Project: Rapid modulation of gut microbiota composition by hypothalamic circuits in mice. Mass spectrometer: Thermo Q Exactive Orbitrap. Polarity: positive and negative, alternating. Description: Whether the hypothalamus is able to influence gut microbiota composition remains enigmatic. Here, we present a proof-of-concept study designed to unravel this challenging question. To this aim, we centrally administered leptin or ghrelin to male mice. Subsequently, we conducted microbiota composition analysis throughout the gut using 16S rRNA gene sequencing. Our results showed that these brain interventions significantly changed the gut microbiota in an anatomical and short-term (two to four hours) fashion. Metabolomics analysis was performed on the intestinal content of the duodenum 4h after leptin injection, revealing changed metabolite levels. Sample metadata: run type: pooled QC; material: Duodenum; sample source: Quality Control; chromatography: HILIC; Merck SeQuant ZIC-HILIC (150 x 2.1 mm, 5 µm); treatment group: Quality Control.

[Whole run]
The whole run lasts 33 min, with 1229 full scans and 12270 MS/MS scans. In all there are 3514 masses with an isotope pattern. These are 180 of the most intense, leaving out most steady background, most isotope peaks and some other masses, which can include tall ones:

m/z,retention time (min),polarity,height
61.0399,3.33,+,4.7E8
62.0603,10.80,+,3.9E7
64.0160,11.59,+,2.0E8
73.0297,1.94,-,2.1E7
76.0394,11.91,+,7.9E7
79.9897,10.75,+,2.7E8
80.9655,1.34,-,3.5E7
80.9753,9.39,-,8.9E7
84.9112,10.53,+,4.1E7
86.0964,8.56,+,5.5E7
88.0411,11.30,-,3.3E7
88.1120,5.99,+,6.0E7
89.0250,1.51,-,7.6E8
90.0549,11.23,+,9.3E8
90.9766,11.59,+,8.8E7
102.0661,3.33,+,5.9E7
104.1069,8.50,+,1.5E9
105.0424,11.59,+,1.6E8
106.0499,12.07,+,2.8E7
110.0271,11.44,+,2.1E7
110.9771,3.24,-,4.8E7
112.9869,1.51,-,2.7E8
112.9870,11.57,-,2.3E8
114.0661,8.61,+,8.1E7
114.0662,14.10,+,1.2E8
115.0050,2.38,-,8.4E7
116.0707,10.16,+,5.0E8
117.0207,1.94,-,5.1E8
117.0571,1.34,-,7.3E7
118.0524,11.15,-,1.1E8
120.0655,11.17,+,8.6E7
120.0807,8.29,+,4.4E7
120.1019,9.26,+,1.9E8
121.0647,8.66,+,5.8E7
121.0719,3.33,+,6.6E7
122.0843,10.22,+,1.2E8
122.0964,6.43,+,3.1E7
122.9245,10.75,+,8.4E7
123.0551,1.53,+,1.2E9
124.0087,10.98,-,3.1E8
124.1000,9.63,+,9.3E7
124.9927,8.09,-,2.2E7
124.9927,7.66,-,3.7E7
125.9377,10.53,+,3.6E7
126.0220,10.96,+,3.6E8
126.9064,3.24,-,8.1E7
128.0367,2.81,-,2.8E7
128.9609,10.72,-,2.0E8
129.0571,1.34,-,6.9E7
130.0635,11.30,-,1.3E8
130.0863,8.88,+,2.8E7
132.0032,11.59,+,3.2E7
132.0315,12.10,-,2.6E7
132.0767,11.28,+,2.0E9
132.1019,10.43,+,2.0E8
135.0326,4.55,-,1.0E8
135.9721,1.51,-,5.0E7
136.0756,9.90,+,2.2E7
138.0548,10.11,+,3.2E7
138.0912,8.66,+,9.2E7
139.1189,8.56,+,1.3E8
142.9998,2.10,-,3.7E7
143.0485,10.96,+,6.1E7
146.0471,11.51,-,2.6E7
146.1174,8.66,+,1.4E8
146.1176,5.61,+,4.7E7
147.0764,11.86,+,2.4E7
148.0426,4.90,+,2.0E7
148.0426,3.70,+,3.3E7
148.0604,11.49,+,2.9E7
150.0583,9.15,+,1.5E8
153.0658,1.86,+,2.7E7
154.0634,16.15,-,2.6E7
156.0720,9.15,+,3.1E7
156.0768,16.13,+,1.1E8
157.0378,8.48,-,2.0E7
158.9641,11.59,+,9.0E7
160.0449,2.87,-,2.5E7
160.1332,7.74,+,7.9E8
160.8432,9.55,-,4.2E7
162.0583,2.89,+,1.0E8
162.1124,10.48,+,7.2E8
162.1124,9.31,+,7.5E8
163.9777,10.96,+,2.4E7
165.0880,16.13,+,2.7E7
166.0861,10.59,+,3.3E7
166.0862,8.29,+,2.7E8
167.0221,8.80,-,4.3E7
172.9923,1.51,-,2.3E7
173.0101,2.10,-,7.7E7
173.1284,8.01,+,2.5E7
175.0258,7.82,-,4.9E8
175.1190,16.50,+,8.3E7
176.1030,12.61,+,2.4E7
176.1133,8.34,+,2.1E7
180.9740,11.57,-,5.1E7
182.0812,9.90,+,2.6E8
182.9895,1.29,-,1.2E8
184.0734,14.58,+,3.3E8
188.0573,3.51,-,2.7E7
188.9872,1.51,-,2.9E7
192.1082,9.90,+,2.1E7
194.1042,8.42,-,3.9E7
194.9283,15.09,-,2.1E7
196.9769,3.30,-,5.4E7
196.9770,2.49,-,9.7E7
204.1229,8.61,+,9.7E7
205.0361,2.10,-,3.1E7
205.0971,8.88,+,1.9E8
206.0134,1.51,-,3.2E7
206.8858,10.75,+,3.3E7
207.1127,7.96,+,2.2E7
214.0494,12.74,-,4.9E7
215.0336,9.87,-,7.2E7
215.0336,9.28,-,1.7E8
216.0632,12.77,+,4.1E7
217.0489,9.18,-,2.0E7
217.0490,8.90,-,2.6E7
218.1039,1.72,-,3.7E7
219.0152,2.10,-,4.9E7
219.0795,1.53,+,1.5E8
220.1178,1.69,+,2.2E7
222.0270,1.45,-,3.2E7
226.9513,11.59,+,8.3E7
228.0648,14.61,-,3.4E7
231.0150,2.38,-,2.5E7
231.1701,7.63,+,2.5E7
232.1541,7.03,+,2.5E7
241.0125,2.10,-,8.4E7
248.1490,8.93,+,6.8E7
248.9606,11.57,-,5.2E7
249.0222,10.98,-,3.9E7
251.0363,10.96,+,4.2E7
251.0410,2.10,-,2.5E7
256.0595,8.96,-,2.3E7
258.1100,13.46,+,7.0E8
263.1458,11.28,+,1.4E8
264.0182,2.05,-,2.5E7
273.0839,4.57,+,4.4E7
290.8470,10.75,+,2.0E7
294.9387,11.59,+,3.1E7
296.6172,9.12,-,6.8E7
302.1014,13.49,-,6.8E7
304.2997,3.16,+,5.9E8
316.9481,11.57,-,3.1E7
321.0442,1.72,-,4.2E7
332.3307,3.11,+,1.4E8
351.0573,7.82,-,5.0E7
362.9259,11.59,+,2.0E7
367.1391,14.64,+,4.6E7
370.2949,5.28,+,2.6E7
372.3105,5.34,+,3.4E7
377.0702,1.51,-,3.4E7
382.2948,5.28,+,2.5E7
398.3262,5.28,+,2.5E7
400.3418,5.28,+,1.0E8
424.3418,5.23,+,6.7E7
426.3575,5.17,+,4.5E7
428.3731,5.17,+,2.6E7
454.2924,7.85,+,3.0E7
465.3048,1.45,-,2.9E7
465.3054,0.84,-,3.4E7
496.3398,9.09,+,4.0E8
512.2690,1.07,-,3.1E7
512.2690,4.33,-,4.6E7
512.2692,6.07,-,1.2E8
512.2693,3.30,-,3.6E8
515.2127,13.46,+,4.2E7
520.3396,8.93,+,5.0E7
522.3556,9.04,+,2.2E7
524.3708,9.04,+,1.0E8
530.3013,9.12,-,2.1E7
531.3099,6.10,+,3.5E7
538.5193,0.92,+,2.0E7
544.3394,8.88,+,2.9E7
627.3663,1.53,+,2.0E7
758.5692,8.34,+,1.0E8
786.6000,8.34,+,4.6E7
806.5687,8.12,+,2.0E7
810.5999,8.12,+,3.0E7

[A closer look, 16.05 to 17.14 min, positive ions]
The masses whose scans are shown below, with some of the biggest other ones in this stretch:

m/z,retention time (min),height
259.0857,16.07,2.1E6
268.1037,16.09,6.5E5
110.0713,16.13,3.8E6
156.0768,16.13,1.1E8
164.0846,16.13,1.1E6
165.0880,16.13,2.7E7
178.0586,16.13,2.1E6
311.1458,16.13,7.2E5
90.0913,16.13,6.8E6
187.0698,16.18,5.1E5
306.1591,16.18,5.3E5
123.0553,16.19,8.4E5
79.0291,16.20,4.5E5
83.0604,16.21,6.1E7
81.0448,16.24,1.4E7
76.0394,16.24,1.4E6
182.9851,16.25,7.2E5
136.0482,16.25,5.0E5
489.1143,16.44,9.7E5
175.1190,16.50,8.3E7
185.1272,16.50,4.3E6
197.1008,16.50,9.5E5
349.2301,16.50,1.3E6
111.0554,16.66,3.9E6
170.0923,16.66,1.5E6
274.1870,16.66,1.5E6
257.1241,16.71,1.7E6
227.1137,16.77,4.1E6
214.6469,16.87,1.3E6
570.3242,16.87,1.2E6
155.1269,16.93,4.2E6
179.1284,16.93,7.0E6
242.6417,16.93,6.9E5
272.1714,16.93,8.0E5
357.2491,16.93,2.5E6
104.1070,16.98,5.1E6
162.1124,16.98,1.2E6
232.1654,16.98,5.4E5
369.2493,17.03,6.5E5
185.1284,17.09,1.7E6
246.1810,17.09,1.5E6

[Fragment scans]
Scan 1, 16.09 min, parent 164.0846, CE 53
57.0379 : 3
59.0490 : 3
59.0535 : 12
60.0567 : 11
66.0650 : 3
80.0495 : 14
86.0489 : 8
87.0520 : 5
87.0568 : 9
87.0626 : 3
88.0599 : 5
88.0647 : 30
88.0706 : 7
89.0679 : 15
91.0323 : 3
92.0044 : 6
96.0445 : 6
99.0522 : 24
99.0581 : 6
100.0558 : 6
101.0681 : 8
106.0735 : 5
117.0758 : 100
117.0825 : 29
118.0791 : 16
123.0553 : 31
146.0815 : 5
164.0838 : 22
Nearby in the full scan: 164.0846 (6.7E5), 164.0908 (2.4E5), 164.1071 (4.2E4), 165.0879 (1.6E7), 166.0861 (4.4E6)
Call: No confident match or formula.

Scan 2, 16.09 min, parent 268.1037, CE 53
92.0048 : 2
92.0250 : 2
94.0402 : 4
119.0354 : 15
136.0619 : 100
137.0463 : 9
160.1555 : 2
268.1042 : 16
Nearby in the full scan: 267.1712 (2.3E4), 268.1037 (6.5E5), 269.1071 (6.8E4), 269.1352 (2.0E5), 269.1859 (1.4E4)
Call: Likely Adenosine, Nc1ncnc2c1ncn2C1OC(CO)C(O)C1O (C10H13N5O4, [M+H]+). Likely class: Purine nucleosides.
Candidates for C10H13N5O4 [M+H]+, with the chance of each: Adenosine, Nc1ncnc2c1ncn2C1OC(CO)C(O)C1O 84%; something else 16%
Peaks: m/z 119.0354 C5H3N4+; m/z 136.0619 C5H6N5+ protonated adenine; m/z 137.0463 C5H5N4O+; m/z 268.1042 C10H14N5O4+ (precursor)

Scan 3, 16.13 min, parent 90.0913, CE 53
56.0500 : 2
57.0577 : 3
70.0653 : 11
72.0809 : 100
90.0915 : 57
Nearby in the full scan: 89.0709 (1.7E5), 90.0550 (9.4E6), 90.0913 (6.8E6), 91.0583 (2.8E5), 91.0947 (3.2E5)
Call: Likely Dimethylethanolamine, CN(C)CCO (C4H11NO, [M+H]+). Likely class: Organonitrogen compounds. The spectrum may be mixed.
Candidates for C4H11NO [M+H]+, with the chance of each: Dimethylethanolamine, CN(C)CCO 77%; something else 23%
Peaks: m/z 72.0809 C4H10N+; m/z 90.0915 C4H12NO+ (precursor)

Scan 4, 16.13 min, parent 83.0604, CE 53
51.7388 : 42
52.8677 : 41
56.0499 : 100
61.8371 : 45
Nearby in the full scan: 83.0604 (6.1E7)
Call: Ion formula C4H7N2+; adduct and structure open. Possibly formed in the source. Much of the strong signal is not assigned to this ion.

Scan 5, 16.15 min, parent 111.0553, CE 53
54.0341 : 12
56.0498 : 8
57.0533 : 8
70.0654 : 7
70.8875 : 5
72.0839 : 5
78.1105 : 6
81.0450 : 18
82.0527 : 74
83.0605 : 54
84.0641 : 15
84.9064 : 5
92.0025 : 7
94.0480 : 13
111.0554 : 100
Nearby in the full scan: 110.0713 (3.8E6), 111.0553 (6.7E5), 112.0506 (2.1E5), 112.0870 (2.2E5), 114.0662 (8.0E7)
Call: Likely Imidazole-4-acetaldehyde, O=CCc1c[nH]cn1 (C5H6N2O, [M+H]+). Likely class: Azoles.
Candidates for C5H6N2O [M+H]+, with the chance of each: Imidazole-4-acetaldehyde, O=CCc1c[nH]cn1 80%; something else 20%
Peaks: m/z 54.0341 C3H4N+; m/z 56.0498 C3H6N+; m/z 81.0450 C4H5N2+; m/z 83.0605 C4H7N2+; m/z 111.0554 C5H7N2O+ (precursor)

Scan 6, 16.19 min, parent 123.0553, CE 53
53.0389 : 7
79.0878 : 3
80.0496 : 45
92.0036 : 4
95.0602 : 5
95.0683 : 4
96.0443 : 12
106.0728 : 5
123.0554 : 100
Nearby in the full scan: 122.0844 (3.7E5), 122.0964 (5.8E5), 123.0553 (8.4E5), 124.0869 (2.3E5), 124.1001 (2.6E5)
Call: Likely Nicotinamide, NC(=O)c1cccnc1 (C6H6N2O, [M+H]+). Likely class: Pyridines and derivatives.
Candidates for C6H6N2O [M+H]+, with the chance of each: Nicotinamide, NC(=O)c1cccnc1 88%; Isonicotinamide, NC(=O)c1ccncc1 4%; something else 8%
Peaks: m/z 53.0389 C4H5+; m/z 80.0496 C5H6N+; m/z 95.0602 C5H7N2+; m/z 96.0443 C5H6NO+; m/z 123.0554 C6H7N2O+ (precursor)

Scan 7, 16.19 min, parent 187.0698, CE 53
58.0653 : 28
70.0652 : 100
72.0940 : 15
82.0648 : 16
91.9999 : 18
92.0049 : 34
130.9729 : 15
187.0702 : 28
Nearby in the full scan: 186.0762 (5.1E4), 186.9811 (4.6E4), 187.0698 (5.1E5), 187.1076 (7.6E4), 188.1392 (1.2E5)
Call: Fragments with one fitting formula: 82.0648 C5H8N+, 70.0652 C4H8N+, 58.0653 C3H8N+.

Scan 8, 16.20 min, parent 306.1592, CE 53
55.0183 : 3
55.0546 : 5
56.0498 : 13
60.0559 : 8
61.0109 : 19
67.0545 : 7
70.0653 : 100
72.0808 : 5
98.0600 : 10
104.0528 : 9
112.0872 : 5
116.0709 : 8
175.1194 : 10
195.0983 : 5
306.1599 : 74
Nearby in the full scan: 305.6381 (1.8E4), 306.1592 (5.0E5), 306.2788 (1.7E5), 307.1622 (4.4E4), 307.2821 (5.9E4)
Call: [M+H]+ of C11H23N5O3S; a weak lead is methionylarginine, CSCCC(N)C(=O)NC(CCCNC(=N)N)C(=O)O or something close to it. Likely class: Carboxylic acids and derivatives.
Candidates for C11H23N5O3S [M+H]+, with the chance of each: methionylarginine, CSCCC(N)C(=O)NC(CCCNC(=N)N)C(=O)O 20%; Arginylmethionine, CSCCC(NC(=O)C(N)CCCNC(=N)N)C(=O)O 10%; something else 70%
Peaks: m/z 55.0546 C4H7+; m/z 56.0498 C3H6N+; m/z 61.0109 C2H5S+; m/z 67.0545 C5H7+; m/z 70.0653 C4H8N+; m/z 72.0808 C4H10N+; m/z 98.0600 C5H8NO+; m/z 104.0528 C4H10NS+; m/z 112.0872 C5H10N3+; m/z 116.0709 C5H10NO2+; m/z 175.1194 C6H15N4O2+; m/z 306.1599 C11H24N5O3S+ (precursor)

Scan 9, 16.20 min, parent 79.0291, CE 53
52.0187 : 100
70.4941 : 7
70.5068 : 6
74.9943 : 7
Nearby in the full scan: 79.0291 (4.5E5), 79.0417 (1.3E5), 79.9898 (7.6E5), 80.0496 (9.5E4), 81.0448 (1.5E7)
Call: C4H3N2+; most likely C4H2N2 as [M+H]+. No structure assigned. A better scan would help confirm this.
Candidates for C4H2N2 [M+H]+, with the chance of each: fumaronitrile, N#CC=CC#N 33%; something else 67%
Peaks: m/z 52.0187 C3H2N+

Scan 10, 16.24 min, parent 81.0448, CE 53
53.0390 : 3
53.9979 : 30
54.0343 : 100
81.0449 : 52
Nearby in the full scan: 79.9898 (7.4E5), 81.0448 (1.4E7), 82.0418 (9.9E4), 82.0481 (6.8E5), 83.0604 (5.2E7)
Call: C4H5N2+; most likely C4H4N2 as [M+H]+. No structure assigned.
Candidates, with the chance of each: Pyrimidine, c1cncnc1 as [M+H]+ 34%; 1H-imidazol-5-ylmethanol, OCc1cnc[nH]1 as [M+H-H2O]+ 7%; Pyrazine, c1cnccn1 as [M+H]+ 3%; something else 56%
Peaks: m/z 54.0343 C3H4N+; m/z 81.0449 C4H5N2+ (precursor)

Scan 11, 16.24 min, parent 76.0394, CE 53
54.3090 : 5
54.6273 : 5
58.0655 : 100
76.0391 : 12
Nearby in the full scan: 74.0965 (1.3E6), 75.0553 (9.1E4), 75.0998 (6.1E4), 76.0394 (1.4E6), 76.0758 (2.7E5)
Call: Ion formula C2H6NO2+; adduct and structure open. A better scan would help confirm this. Much of the strong signal is not assigned to this ion.

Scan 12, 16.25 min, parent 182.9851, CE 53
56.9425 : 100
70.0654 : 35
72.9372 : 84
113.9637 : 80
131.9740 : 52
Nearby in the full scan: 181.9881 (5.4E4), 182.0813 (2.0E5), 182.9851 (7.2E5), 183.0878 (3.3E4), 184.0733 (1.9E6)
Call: Likely inorganic or metal-containing ion.

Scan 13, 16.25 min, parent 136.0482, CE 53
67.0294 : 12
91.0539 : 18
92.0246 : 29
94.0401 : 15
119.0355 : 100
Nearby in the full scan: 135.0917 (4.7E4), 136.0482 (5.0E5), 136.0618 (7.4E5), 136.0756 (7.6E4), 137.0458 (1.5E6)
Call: Ion formula C4H7N3NaO+; adduct and structure open. This ion alone may not settle the call. The spectrum may be mixed.

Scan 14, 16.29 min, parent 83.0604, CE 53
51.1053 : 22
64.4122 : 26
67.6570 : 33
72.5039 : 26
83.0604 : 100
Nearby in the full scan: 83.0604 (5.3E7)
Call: Ion formula C4H7N2+; adduct and structure open. Possibly formed in the source. Much of the strong signal is not assigned to this ion.

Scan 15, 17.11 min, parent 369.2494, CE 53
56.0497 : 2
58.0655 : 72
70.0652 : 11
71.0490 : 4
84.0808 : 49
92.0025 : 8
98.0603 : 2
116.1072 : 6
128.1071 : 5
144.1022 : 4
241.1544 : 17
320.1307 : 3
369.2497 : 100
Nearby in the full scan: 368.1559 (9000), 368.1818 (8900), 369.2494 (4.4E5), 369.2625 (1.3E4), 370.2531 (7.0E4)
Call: Ion formula probably C18H33N4O4+.
Peaks: m/z 58.0655 C3H8N+; m/z 70.0652 C4H8N+; m/z 71.0490 C4H7O+; m/z 84.0808 C5H10N+; m/z 116.1072 C6H14NO+; m/z 128.1071 C7H14NO+; m/z 144.1022 C7H14NO2+; m/z 241.1544 C12H21N2O3+; m/z 369.2497 C18H33N4O4+ (precursor)

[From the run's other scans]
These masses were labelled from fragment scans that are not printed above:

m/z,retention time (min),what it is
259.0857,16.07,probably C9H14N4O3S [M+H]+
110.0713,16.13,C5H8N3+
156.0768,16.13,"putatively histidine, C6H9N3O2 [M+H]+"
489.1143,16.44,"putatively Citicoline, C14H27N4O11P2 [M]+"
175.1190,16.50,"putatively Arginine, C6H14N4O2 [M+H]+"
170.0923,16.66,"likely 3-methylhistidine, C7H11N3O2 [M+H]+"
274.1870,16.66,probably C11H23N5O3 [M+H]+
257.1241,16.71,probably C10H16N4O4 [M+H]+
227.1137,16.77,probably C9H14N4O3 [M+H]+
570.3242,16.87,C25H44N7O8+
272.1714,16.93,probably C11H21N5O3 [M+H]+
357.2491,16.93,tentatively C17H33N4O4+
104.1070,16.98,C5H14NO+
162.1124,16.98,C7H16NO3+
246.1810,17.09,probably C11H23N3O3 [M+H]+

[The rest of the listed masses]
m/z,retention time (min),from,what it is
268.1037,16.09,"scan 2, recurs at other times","likely Adenosine, C10H13N5O4 [M+H]+ (perhaps background, or a peak's tail)"
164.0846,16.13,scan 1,unknown
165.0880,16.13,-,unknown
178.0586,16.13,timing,probably [M+Na]+ of the molecule that gives 156.0768 (putatively histidine)
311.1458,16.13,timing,probably [2M+H]+ of the molecule that gives 156.0768 (putatively histidine)
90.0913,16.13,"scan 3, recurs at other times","likely Dimethylethanolamine, C4H11NO [M+H]+ (the spectrum may be mixed) (perhaps background, or a peak's tail)"
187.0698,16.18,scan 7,unknown
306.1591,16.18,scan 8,"tentatively methionylarginine or an isomer, C11H23N5O3S [M+H]+"
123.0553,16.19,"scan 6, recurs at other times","likely Nicotinamide, C6H6N2O [M+H]+ (perhaps background, or a peak's tail)"
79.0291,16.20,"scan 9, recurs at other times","probably C4H2N2 [M+H]+ (perhaps background, or a peak's tail)"
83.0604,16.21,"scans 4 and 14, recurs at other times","probably C4H7N2+ (the spectrum may be mixed) (perhaps background, or a peak's tail)"
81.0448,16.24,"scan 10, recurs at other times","probably C4H4N2 [M+H]+ (perhaps background, or a peak's tail)"
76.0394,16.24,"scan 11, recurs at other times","probably C2H6NO2+ (the spectrum may be mixed) (perhaps background, or a peak's tail)"
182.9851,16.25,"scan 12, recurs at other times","probably an inorganic or metal-containing ion (perhaps background, or a peak's tail)"
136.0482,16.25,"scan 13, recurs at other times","probably C4H7N3NaO+ (the spectrum may be mixed) (perhaps background, or a peak's tail)"
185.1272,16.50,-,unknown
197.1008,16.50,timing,probably [M+Na]+ of the molecule that gives 175.1190 (putatively Arginine)
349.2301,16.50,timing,probably [2M+H]+ of the molecule that gives 175.1190 (putatively Arginine)
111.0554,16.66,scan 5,"likely Imidazole-4-acetaldehyde, C5H6N2O [M+H]+"
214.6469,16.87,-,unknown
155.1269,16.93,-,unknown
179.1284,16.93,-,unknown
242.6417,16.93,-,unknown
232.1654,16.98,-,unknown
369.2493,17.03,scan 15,tentatively C18H33N4O4+
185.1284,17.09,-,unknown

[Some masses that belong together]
- At 16.13 min, 3 masses probably come from one molecule, putatively histidine (C6H9N3O2): 156.0768 [M+H]+, 178.0586 [M+Na]+ and 311.1458 [2M+H]+.
- At 16.50 min, 3 masses probably come from one molecule, putatively Arginine (C6H14N4O2): 175.1190 [M+H]+, 197.1008 [M+Na]+ and 349.2301 [2M+H]+.